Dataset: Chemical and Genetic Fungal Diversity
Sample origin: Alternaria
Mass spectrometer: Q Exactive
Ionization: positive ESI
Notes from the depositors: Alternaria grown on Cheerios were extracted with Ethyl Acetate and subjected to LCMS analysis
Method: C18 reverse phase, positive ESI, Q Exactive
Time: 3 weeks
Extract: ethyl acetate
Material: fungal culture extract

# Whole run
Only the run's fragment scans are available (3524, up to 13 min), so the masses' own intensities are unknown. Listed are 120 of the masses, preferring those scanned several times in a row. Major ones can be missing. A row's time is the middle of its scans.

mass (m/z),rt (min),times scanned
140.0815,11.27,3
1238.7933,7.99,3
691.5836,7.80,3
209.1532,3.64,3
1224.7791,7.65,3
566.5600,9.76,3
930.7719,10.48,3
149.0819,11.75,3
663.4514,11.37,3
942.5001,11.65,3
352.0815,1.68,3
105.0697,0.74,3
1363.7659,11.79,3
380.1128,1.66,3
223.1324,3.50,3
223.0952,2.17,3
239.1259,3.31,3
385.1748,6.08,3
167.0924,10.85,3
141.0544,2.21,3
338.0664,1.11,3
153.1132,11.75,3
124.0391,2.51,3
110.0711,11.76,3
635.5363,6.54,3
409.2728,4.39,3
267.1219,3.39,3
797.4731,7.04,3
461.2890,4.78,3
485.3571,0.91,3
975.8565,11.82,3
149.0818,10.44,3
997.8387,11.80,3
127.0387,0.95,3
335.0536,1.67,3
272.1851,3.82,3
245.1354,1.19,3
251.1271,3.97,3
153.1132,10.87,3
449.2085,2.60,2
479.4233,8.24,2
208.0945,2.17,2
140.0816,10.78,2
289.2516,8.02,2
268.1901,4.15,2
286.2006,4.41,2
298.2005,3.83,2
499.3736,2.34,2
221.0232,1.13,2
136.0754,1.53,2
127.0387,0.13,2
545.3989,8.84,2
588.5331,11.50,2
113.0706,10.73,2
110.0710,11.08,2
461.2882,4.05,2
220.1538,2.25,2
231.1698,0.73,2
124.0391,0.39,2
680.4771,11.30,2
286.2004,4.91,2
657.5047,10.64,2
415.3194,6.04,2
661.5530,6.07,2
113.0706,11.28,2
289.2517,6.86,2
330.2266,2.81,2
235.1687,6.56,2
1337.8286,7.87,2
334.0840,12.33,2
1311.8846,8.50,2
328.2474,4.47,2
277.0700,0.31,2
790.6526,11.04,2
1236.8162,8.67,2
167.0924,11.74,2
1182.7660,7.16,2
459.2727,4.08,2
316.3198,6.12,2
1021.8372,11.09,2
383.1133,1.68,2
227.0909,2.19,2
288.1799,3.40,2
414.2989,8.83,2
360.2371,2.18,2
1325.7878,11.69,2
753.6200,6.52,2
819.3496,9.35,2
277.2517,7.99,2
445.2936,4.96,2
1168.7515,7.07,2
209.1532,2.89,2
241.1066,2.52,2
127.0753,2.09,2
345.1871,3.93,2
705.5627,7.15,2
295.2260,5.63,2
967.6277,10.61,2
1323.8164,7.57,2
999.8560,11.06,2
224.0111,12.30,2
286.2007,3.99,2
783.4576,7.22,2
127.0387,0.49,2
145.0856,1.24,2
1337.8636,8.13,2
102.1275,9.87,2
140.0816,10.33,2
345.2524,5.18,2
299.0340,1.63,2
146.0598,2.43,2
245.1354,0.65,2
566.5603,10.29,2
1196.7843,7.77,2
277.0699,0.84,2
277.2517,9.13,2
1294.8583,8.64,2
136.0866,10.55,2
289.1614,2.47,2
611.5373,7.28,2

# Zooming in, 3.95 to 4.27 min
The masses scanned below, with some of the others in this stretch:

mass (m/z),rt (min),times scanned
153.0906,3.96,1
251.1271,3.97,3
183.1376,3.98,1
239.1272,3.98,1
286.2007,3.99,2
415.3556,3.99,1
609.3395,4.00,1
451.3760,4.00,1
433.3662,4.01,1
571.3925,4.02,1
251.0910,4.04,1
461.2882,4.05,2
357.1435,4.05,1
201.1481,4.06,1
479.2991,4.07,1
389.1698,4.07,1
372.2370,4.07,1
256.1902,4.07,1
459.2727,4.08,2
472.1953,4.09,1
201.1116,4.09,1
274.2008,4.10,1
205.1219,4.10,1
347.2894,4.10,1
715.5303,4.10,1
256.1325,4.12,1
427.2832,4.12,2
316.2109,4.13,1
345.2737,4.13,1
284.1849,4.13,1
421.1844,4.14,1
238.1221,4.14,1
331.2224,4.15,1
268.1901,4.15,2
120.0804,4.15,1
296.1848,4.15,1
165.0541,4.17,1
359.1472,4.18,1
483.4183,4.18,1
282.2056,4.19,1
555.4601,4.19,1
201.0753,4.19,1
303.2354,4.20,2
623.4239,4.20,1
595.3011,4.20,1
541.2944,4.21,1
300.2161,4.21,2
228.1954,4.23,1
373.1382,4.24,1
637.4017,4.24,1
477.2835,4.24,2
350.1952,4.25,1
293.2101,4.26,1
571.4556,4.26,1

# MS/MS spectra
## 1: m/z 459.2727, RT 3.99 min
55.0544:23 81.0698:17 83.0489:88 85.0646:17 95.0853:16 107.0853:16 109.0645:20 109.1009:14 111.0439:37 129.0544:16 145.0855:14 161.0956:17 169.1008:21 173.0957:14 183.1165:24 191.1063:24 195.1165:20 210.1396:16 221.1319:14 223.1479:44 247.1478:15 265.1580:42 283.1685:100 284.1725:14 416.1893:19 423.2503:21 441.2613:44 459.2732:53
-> The ion is C27H39O6+. Class: Steroids and steroid derivatives.
Assigned peaks: 459.2732 C27H39O6+ precursor | 441.2613 C27H37O5+ (loss of H2O) | 423.2503 C27H35O4+ (loss of 2 H2O) | 283.1685 C19H23O2+ | 265.1580 C19H21O+ | 247.1478 C19H19+ | 223.1479 C17H19+ | 221.1319 C17H17+ | 210.1396 C16H18+• | 195.1165 C15H15+ | 191.1063 C12H15O2+ | 183.1165 C14H15+ | 173.0957 C12H13O+ | 169.1008 C13H13+ | 161.0956 C11H13O+ | 145.0855 C7H13O3+ | 129.0544 C6H9O3+ | 111.0439 C6H7O2+ | 109.1009 C8H13+ | 109.0645 C7H9O+ | 107.0853 C8H11+ | 95.0853 C7H11+ | 85.0646 C5H9O+ | 83.0489 C5H7O+ | 81.0698 C6H9+ | 55.0544 C4H7+

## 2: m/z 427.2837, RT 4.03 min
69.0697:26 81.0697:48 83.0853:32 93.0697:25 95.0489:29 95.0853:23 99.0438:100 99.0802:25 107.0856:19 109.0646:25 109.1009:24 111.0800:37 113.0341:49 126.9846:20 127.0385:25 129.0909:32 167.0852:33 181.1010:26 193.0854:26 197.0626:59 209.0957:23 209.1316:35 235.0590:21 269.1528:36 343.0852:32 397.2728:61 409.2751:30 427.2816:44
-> Ion formula probably C27H39O4+.
Assigned peaks: 427.2816 C27H39O4+ precursor | 397.2728 C26H37O3+ (loss of CH2O) | 269.1528 C18H21O2+ | 209.1316 C16H17+ | 209.0957 C15H13O+ | 193.0854 C11H13O3+ | 181.1010 C14H13+ | 167.0852 C13H11+ | 129.0909 C7H13O2+ | 127.0385 C6H7O3+ | 111.0800 C7H11O+ | 109.1009 C8H13+ | 109.0646 C7H9O+ | 107.0856 C8H11+ | 99.0802 C6H11O+ | 99.0438 C5H7O2+ | 95.0853 C7H11+ | 95.0489 C6H7O+ | 93.0697 C7H9+ | 83.0853 C6H11+ | 81.0697 C6H9+ | 69.0697 C5H9+

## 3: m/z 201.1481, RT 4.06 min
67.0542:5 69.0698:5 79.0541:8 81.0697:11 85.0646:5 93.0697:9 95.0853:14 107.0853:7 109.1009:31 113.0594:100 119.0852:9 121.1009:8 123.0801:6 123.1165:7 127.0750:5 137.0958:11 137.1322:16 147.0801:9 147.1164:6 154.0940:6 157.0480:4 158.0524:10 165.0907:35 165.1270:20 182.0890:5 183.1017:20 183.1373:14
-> C11H21O3+; most likely C11H20O3 as [M+H]+. No structure assigned.
Assigned peaks: 183.1373 C11H19O2+ (loss of H2O) | 165.1270 C11H17O+ (loss of 2 H2O) | 147.1164 C11H15+ (loss of 3 H2O) | 137.1322 C10H17+ (loss of CH2O2 + H2O) | 137.0958 C9H13O+ | 127.0750 C7H11O2+ (loss of C4H10O) | 123.0801 C8H11O+ | 119.0852 C9H11+ | 113.0594 C6H9O2+ (loss of C5H12O) | 109.1009 C8H13+ (loss of C3H8O3) | 107.0853 C8H11+ | 95.0853 C7H11+ | 93.0697 C7H9+ | 85.0646 C5H9O+ | 81.0697 C6H9+ | 79.0541 C6H7+ | 69.0698 C5H9+ | 67.0542 C5H7+

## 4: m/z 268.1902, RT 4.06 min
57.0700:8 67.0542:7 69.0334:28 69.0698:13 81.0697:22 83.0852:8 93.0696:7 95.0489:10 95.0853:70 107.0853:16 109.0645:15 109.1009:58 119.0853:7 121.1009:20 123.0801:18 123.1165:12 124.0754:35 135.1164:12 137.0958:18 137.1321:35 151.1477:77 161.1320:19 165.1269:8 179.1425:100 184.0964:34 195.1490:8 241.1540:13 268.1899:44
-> The ion is C15H26NO3+.
Assigned peaks: 268.1899 C15H26NO3+ precursor | 184.0964 C9H14NO3+ (loss of C6H12) | 179.1425 C12H19O+ (loss of C3H7NO2) | 165.1269 C11H17O+ | 161.1320 C12H17+ | 151.1477 C11H19+ | 137.1321 C10H17+ | 137.0958 C9H13O+ | 135.1164 C10H15+ | 124.0754 C7H10NO+ | 123.0801 C8H11O+ | 119.0853 C9H11+ | 109.1009 C8H13+ | 109.0645 C7H9O+ | 107.0853 C8H11+ | 95.0853 C7H11+ | 95.0489 C6H7O+ | 93.0696 C7H9+ | 83.0852 C6H11+ | 81.0697 C6H9+ | 69.0698 C5H9+ | 69.0334 C4H5O+ | 67.0542 C5H7+ | 57.0700 C4H9+

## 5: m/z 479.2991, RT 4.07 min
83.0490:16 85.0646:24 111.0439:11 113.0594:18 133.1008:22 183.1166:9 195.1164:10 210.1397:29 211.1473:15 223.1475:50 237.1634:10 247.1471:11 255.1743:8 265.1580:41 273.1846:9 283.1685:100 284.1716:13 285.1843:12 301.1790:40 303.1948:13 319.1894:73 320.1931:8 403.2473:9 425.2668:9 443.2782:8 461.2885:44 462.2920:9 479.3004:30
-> C27H43O7+; most likely C27H42O7 as [M+H]+. No structure assigned. Class: Steroids and steroid derivatives.
Assigned peaks: 479.3004 C27H43O7+ precursor | 461.2885 C27H41O6+ (loss of H2O) | 443.2782 C27H39O5+ (loss of 2 H2O) | 425.2668 C27H37O4+ (loss of 3 H2O) | 403.2473 C24H35O5+ (loss of C3H8O2) | 319.1894 C19H27O4+ | 303.1948 C19H27O3+ | 301.1790 C19H25O3+ | 285.1843 C19H25O2+ | 273.1846 C18H25O2+ | 255.1743 C18H23O+ | 247.1471 C19H19+ | 237.1634 C18H21+ | 223.1475 C17H19+ | 211.1473 C16H19+ | 210.1397 C16H18+• | 195.1164 C15H15+ | 183.1166 C14H15+ | 133.1008 C10H13+ | 113.0594 C6H9O2+ | 111.0439 C6H7O2+ | 85.0646 C5H9O+ | 83.0490 C5H7O+

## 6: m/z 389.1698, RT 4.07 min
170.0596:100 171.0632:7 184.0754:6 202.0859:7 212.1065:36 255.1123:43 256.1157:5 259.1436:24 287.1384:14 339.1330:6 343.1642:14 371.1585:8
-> C20H25N2O6+; most likely C20H24N2O6 as [M+H]+. No structure assigned.
Assigned peaks: 371.1585 C20H23N2O5+ (loss of H2O) | 343.1642 C19H23N2O4+ (loss of CH2O2) | 339.1330 C19H19N2O4+ | 287.1384 C16H19N2O3+ | 259.1436 C15H19N2O2+ | 255.1123 C15H15N2O2+ | 212.1065 C14H14NO+ | 202.0859 C12H12NO2+ | 184.0754 C12H10NO+ | 170.0596 C11H8NO+

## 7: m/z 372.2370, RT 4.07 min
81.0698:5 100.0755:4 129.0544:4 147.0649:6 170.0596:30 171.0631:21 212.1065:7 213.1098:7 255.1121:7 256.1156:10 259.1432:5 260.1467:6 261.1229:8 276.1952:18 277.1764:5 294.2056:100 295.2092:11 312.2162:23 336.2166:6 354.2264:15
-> C19H34NO6+; most likely C19H33NO6 as [M+H]+. No structure assigned.
Assigned peaks: 354.2264 C19H32NO5+ (loss of H2O) | 336.2166 C19H30NO4+ (loss of 2 H2O) | 312.2162 C17H30NO4+ (loss of C2H4O2) | 294.2056 C17H28NO3+ (loss of C2H6O3) | 276.1952 C17H26NO2+ | 170.0596 C11H8NO+ | 147.0649 C6H11O4+ | 129.0544 C6H9O3+ | 100.0755 C5H10NO+ | 81.0698 C6H9+

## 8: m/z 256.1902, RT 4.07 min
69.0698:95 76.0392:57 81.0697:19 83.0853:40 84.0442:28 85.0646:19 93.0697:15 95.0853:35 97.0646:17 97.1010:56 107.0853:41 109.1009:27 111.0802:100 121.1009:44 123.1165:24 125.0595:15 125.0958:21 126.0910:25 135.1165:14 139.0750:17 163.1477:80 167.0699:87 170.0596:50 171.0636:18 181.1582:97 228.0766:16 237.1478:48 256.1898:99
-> The ion is C14H26NO3+.
Assigned peaks: 256.1898 C14H26NO3+ precursor | 181.1582 C12H21O+ (loss of C2H5NO2) | 163.1477 C12H19+ (loss of C2H7NO3) | 139.0750 C8H11O2+ | 135.1165 C10H15+ | 126.0910 C7H12NO+ | 125.0958 C8H13O+ | 125.0595 C7H9O2+ | 111.0802 C7H11O+ | 109.1009 C8H13+ | 107.0853 C8H11+ | 97.1010 C7H13+ | 97.0646 C6H9O+ | 95.0853 C7H11+ | 93.0697 C7H9+ | 85.0646 C5H9O+ | 84.0442 C4H6NO+ | 83.0853 C6H11+ | 81.0697 C6H9+ | 76.0392 C2H6NO2+ | 69.0698 C5H9+

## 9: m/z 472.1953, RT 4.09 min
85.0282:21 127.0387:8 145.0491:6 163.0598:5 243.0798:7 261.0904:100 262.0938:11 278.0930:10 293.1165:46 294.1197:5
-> C25H30NO8+; most likely C25H26O8 as [M+NH4]+. No structure assigned. Class: Benzene and substituted derivatives.
Possible structures for C25H26O8 [M+NH4]+ (probability): Methyl-terfestatin A, COc1c(OC2OC(CO)C(O)C(O)C2O)c(-c2ccccc2)cc(O)c1-c1ccccc1: 0.10 | COc1c(-c2ccccc2)cc(OC2OC(CO)C(O)C(O)C2O)c(-c2ccccc2)c1O (in silico): 0.03 | none of these: 0.87
Assigned peaks: 293.1165 C19H17O3+ | 261.0904 C18H13O2+ | 243.0798 C18H11O+ | 163.0598 C6H11O5+ | 145.0491 C6H9O4+ | 127.0387 C6H7O3+ | 85.0282 C4H5O2+

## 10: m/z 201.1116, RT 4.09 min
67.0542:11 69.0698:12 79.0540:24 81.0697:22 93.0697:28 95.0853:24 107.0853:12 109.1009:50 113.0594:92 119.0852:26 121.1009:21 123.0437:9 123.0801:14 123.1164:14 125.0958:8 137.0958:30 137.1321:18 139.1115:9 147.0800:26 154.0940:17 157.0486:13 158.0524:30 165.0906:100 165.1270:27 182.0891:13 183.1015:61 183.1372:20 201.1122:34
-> The ion is C10H17O4+.
Assigned peaks: 201.1122 C10H17O4+ precursor | 183.1015 C10H15O3+ (loss of H2O) | 165.0906 C10H13O2+ (loss of 2 H2O) | 157.0486 C7H9O4+ (loss of C3H8) | 147.0800 C10H11O+ (loss of 3 H2O) | 139.1115 C9H15O+ (loss of CH2O3) | 137.0958 C9H13O+ (loss of CH2O2 + H2O) | 125.0958 C8H13O+ (loss of C2H4O3) | 123.0801 C8H11O+ (loss of C2H6O3) | 123.0437 C7H7O2+ | 119.0852 C9H11+ | 113.0594 C6H9O2+ (loss of C4H8O2) | 109.1009 C8H13+ (loss of C2H4O4) | 107.0853 C8H11+ (loss of C2H6O4) | 95.0853 C7H11+ | 93.0697 C7H9+ | 81.0697 C6H9+ | 79.0540 C6H7+ | 69.0698 C5H9+ | 67.0542 C5H7+

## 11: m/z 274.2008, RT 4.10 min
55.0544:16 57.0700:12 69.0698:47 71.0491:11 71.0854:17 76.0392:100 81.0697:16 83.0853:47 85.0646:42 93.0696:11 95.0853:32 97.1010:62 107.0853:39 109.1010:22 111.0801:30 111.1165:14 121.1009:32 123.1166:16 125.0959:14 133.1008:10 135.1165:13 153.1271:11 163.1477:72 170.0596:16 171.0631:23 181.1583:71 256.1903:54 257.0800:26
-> [M+H]+ of C14H27NO4. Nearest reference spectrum 3-hydroxylauroyl glycine, CCCCCCCCCC(O)CC(=O)NCC(=O)O; the fit is partial, so an isomer is as likely. Chain, branch and double-bond positions are not determined.
Assigned peaks: 256.1903 C14H26NO3+ (loss of H2O) | 181.1583 C12H21O+ (loss of C2H7NO3) | 163.1477 C12H19+ | 111.1165 C8H15+ | 111.0801 C7H11O+ | 109.1010 C8H13+ | 107.0853 C8H11+ | 97.1010 C7H13+ | 95.0853 C7H11+ | 93.0696 C7H9+ | 83.0853 C6H11+ | 81.0697 C6H9+ | 76.0392 C2H6NO2+ | 71.0854 C5H11+ | 69.0698 C5H9+ | 57.0700 C4H9+ | 55.0544 C4H7+

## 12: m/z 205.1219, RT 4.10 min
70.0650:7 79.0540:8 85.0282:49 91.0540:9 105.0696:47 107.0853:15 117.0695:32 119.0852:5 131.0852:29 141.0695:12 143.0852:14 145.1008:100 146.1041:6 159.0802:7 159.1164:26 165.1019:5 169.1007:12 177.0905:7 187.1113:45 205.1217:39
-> The ion is C13H17O2+.
Assigned peaks: 205.1217 C13H17O2+ precursor | 187.1113 C13H15O+ (loss of H2O) | 177.0905 C11H13O2+ (loss of C2H4) | 169.1007 C13H13+ (loss of 2 H2O) | 159.1164 C12H15+ (loss of CH2O2) | 159.0802 C11H11O+ (loss of C2H6O) | 145.1008 C11H13+ (loss of C2H4O2) | 143.0852 C11H11+ (loss of C2H6O2) | 141.0695 C11H9+ | 131.0852 C10H11+ (loss of C3H6O2) | 119.0852 C9H11+ (loss of C4H6O2) | 117.0695 C9H9+ (loss of C4H8O2) | 107.0853 C8H11+ (loss of C5H6O2) | 105.0696 C8H9+ | 91.0540 C7H7+ | 85.0282 C4H5O2+ | 79.0540 C6H7+

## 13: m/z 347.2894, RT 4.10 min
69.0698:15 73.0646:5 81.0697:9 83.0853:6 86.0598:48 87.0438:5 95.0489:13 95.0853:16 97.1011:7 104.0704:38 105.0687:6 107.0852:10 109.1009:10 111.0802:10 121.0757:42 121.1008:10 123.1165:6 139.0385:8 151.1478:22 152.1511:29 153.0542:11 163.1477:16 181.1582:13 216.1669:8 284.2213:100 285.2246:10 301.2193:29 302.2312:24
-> C18H39N2O4+; most likely C18H35NO4 as [M+NH4]+. No structure assigned.
Possible structures for C18H35NO4 [M+NH4]+ (probability): 3-hydroxytetradecanoyl GABA, CCCCCCCCCCCC(O)CC(=O)NCCCC(=O)O (in silico): 0.21 | none of these: 0.79
Assigned peaks: 302.2312 C16H32NO4+ (loss of C2H7N) | 284.2213 C16H30NO3+ | 181.1582 C12H21O+ | 163.1477 C12H19+ | 153.0542 C8H9O3+ | 151.1478 C11H19+ | 139.0385 C7H7O3+ | 121.0757 C7H9N2+ | 111.0802 C7H11O+ | 109.1009 C8H13+ | 107.0852 C8H11+ | 105.0687 C8H9+ | 104.0704 C4H10NO2+ | 97.1011 C7H13+ | 95.0853 C7H11+ | 95.0489 C6H7O+ | 87.0438 C4H7O2+ | 86.0598 C4H8NO+ | 83.0853 C6H11+ | 81.0697 C6H9+ | 73.0646 C4H9O+ | 69.0698 C5H9+

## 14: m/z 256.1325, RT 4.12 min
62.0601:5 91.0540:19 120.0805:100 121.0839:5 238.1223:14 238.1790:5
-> C16H18NO2+; most likely C16H17NO2 as [M+H]+. No structure assigned. Class: Benzene and substituted derivatives.
Assigned peaks: 238.1223 C16H16NO+ (loss of H2O) | 120.0805 C8H10N+ | 91.0540 C7H7+ | 62.0601 C2H8NO+

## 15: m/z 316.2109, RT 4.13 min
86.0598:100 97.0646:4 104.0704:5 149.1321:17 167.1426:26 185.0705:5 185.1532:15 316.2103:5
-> C16H30NO5+; most likely C16H29NO5 as [M+H]+. No structure assigned. Class: Carboxylic acids and derivatives.
Possible structures for C16H29NO5 [M+H]+ (probability): O=C(O)CCCCCCCCCCC(=O)NCCCC(=O)O (in silico): 0.11 | none of these: 0.89
Assigned peaks: 316.2103 C16H30NO5+ precursor | 185.1532 C11H21O2+ | 167.1426 C11H19O+ | 149.1321 C11H17+ | 104.0704 C4H10NO2+ | 97.0646 C6H9O+ | 86.0598 C4H8NO+

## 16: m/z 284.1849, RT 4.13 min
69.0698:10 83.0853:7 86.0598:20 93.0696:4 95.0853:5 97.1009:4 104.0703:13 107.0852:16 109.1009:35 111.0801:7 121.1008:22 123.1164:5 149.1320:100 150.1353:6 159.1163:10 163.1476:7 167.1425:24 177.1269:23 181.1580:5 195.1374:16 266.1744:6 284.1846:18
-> The ion is C15H26NO4+.
Assigned peaks: 284.1846 C15H26NO4+ precursor | 266.1744 C15H24NO3+ (loss of H2O) | 195.1374 C12H19O2+ (loss of C3H7NO2) | 181.1580 C12H21O+ | 177.1269 C12H17O+ | 167.1425 C11H19O+ | 163.1476 C12H19+ | 159.1163 C12H15+ | 149.1320 C11H17+ | 111.0801 C7H11O+ | 109.1009 C8H13+ | 107.0852 C8H11+ | 104.0703 C4H10NO2+ | 97.1009 C7H13+ | 95.0853 C7H11+ | 93.0696 C7H9+ | 86.0598 C4H8NO+ | 83.0853 C6H11+ | 69.0698 C5H9+

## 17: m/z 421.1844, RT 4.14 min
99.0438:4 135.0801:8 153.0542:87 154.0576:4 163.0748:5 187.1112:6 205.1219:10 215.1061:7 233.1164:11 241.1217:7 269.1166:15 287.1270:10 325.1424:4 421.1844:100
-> C22H29O8+; most likely C22H28O8 as [M+H]+. No structure assigned.
Possible structures for C22H28O8 [M+H]+ (probability): Emerone A, Cc1oc(=O)c2c(c1C)OC1(C)C(O)C(=O)C3(O)C(C)(C)C(=O)CC3(O)C(C)C1C2: 0.08 | Aspertetranone C, Cc1oc(=O)c2c(c1C)OC1(C)C(C2)C(C)C2(O)CC(=O)C(C)(C)C(=O)C2(O)C1O: 0.07 | none of these: 0.85
Assigned peaks: 421.1844 C22H29O8+ precursor | 325.1424 C20H21O4+ | 287.1270 C17H19O4+ | 269.1166 C17H17O3+ | 241.1217 C16H17O2+ | 233.1164 C14H17O3+ | 215.1061 C14H15O2+ | 205.1219 C13H17O2+ | 187.1112 C13H15O+ | 163.0748 C10H11O2+ | 153.0542 C8H9O3+ | 135.0801 C9H11O+ | 99.0438 C5H7O2+

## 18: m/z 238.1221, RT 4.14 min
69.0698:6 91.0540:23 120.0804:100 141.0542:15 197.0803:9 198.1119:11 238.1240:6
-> Appears at about the same time as scan 14, and together they fit one molecule, C16H17NO2, as [M+H]+ there and [M+H-H2O]+ here. That would make the ion C16H16NO+.
Assigned peaks: 238.1240 C16H16NO+ precursor | 120.0804 C8H10N+ | 91.0540 C7H7+ | 69.0698 C5H9+

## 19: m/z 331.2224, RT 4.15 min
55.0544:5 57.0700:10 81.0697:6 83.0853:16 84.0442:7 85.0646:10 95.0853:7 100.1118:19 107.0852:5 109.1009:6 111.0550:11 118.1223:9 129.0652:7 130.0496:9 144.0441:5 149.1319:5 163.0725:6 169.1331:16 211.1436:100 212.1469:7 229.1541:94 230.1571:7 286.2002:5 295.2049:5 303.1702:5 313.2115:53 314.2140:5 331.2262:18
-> Ion formula probably C19H32NaO3+. Another ion of the same compound would help confirm this.

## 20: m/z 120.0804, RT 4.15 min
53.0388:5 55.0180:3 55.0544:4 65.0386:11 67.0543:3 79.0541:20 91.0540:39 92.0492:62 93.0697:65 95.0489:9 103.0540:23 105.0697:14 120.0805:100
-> The ion is C8H10N+.
Assigned peaks: 120.0805 C8H10N+ precursor | 103.0540 C8H7+ (loss of NH3) | 93.0697 C7H9+ (loss of HCN) | 92.0492 C6H6N+ (loss of C2H4) | 91.0540 C7H7+ (loss of CH3N) | 79.0541 C6H7+ (loss of C2H3N) | 67.0543 C5H7+ (loss of C3H3N) | 65.0386 C5H5+ (loss of C3H5N) | 55.0544 C4H7+ (loss of C4H3N) | 53.0388 C4H5+ (loss of C4H5N)

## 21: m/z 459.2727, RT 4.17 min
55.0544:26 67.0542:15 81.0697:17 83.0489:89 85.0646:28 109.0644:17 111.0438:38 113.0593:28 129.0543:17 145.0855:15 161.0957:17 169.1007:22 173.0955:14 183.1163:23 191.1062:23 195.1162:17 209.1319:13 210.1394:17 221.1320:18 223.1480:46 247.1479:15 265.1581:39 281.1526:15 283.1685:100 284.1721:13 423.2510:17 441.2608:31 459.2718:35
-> The ion is C27H39O6+. Class: Steroids and steroid derivatives.
Assigned peaks: 459.2718 C27H39O6+ precursor | 441.2608 C27H37O5+ (loss of H2O) | 423.2510 C27H35O4+ (loss of 2 H2O) | 283.1685 C19H23O2+ | 281.1526 C19H21O2+ | 265.1581 C19H21O+ | 247.1479 C19H19+ | 223.1480 C17H19+ | 221.1320 C17H17+ | 210.1394 C16H18+• | 209.1319 C16H17+ | 195.1162 C15H15+ | 191.1062 C12H15O2+ | 183.1163 C14H15+ | 173.0955 C12H13O+ | 169.1007 C13H13+ | 161.0957 C11H13O+ | 145.0855 C7H13O3+ | 129.0543 C6H9O3+ | 113.0593 C6H9O2+ | 111.0438 C6H7O2+ | 109.0644 C7H9O+ | 85.0646 C5H9O+ | 83.0489 C5H7O+ | 81.0697 C6H9+ | 67.0542 C5H7+ | 55.0544 C4H7+

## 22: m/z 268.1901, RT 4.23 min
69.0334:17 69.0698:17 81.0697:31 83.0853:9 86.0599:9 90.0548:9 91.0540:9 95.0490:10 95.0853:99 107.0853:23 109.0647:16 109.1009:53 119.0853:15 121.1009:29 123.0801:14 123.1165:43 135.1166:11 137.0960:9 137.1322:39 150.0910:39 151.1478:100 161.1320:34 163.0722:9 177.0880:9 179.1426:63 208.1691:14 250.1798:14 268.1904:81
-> The ion is C15H26NO3+.
Assigned peaks: 268.1904 C15H26NO3+ precursor | 250.1798 C15H24NO2+ (loss of H2O) | 208.1691 C13H22NO+ (loss of C2H4O2) | 179.1426 C12H19O+ (loss of C3H7NO2) | 161.1320 C12H17+ | 151.1478 C11H19+ | 150.0910 C9H12NO+ | 137.1322 C10H17+ | 137.0960 C9H13O+ | 135.1166 C10H15+ | 123.0801 C8H11O+ | 119.0853 C9H11+ | 109.1009 C8H13+ | 109.0647 C7H9O+ | 107.0853 C8H11+ | 95.0853 C7H11+ | 95.0490 C6H7O+ | 91.0540 C7H7+ | 90.0548 C3H8NO2+ | 86.0599 C4H8NO+ | 83.0853 C6H11+ | 81.0697 C6H9+ | 69.0698 C5H9+ | 69.0334 C4H5O+

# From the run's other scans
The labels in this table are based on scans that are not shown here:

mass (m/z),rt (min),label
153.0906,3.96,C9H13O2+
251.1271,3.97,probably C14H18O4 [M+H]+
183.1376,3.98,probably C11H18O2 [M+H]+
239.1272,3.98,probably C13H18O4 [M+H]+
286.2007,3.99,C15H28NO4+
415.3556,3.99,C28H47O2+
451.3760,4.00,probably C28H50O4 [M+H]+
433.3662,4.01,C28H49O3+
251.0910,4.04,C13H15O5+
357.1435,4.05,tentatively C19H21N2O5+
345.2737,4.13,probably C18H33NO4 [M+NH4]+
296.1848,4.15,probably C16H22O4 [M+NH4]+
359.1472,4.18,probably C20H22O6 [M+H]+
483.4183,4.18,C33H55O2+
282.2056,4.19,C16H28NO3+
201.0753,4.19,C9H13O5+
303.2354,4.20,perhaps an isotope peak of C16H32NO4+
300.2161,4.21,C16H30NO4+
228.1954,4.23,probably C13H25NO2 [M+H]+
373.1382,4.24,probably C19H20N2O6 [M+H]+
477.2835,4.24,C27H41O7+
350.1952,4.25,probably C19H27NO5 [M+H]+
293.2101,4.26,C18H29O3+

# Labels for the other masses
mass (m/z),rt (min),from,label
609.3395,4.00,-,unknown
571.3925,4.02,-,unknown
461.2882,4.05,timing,probably [M+H-H2O]+ of the molecule that gives 479.2991 (C27H42O7)
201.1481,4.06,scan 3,probably C11H20O3 [M+H]+
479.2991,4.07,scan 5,probably C27H42O7 [M+H]+
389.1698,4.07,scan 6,probably C20H24N2O6 [M+H]+
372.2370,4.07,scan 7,probably C19H33NO6 [M+H]+
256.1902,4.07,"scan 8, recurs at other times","C14H26NO3+ (perhaps background, or a peak's tail)"
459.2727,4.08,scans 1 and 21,C27H39O6+
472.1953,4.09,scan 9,probably C25H26O8 [M+NH4]+
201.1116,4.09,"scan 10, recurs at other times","C10H17O4+ (perhaps background, or a peak's tail)"
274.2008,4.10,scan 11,"tentatively 3-hydroxylauroyl glycine or an isomer, C14H27NO4 [M+H]+"
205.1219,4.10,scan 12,C13H17O2+
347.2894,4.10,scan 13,probably C18H35NO4 [M+NH4]+
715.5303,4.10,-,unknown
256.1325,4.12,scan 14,probably C16H17NO2 [M+H]+
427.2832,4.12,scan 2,tentatively C27H39O4+
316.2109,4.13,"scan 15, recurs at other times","probably C16H29NO5 [M+H]+ (perhaps background, or a peak's tail)"
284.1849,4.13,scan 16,C15H26NO4+
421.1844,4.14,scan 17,probably C22H28O8 [M+H]+
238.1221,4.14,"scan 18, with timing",probably [M+H-H2O]+ of the molecule that gives 256.1325 (C16H17NO2)
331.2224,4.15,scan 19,tentatively C19H32NaO3+
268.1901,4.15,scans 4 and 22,C15H26NO3+
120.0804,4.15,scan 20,C8H10N+
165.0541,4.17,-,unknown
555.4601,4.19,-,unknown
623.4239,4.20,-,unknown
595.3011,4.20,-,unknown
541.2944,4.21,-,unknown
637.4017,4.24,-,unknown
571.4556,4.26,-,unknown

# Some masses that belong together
- At 4.07 min, 2 masses probably come from one molecule, C27H42O7: 479.2991 [M+H]+ and 461.2882 [M+H-H2O]+.
- At 4.12 min, 2 masses probably come from one molecule, C16H17NO2: 256.1325 [M+H]+ and 238.1221 [M+H-H2O]+.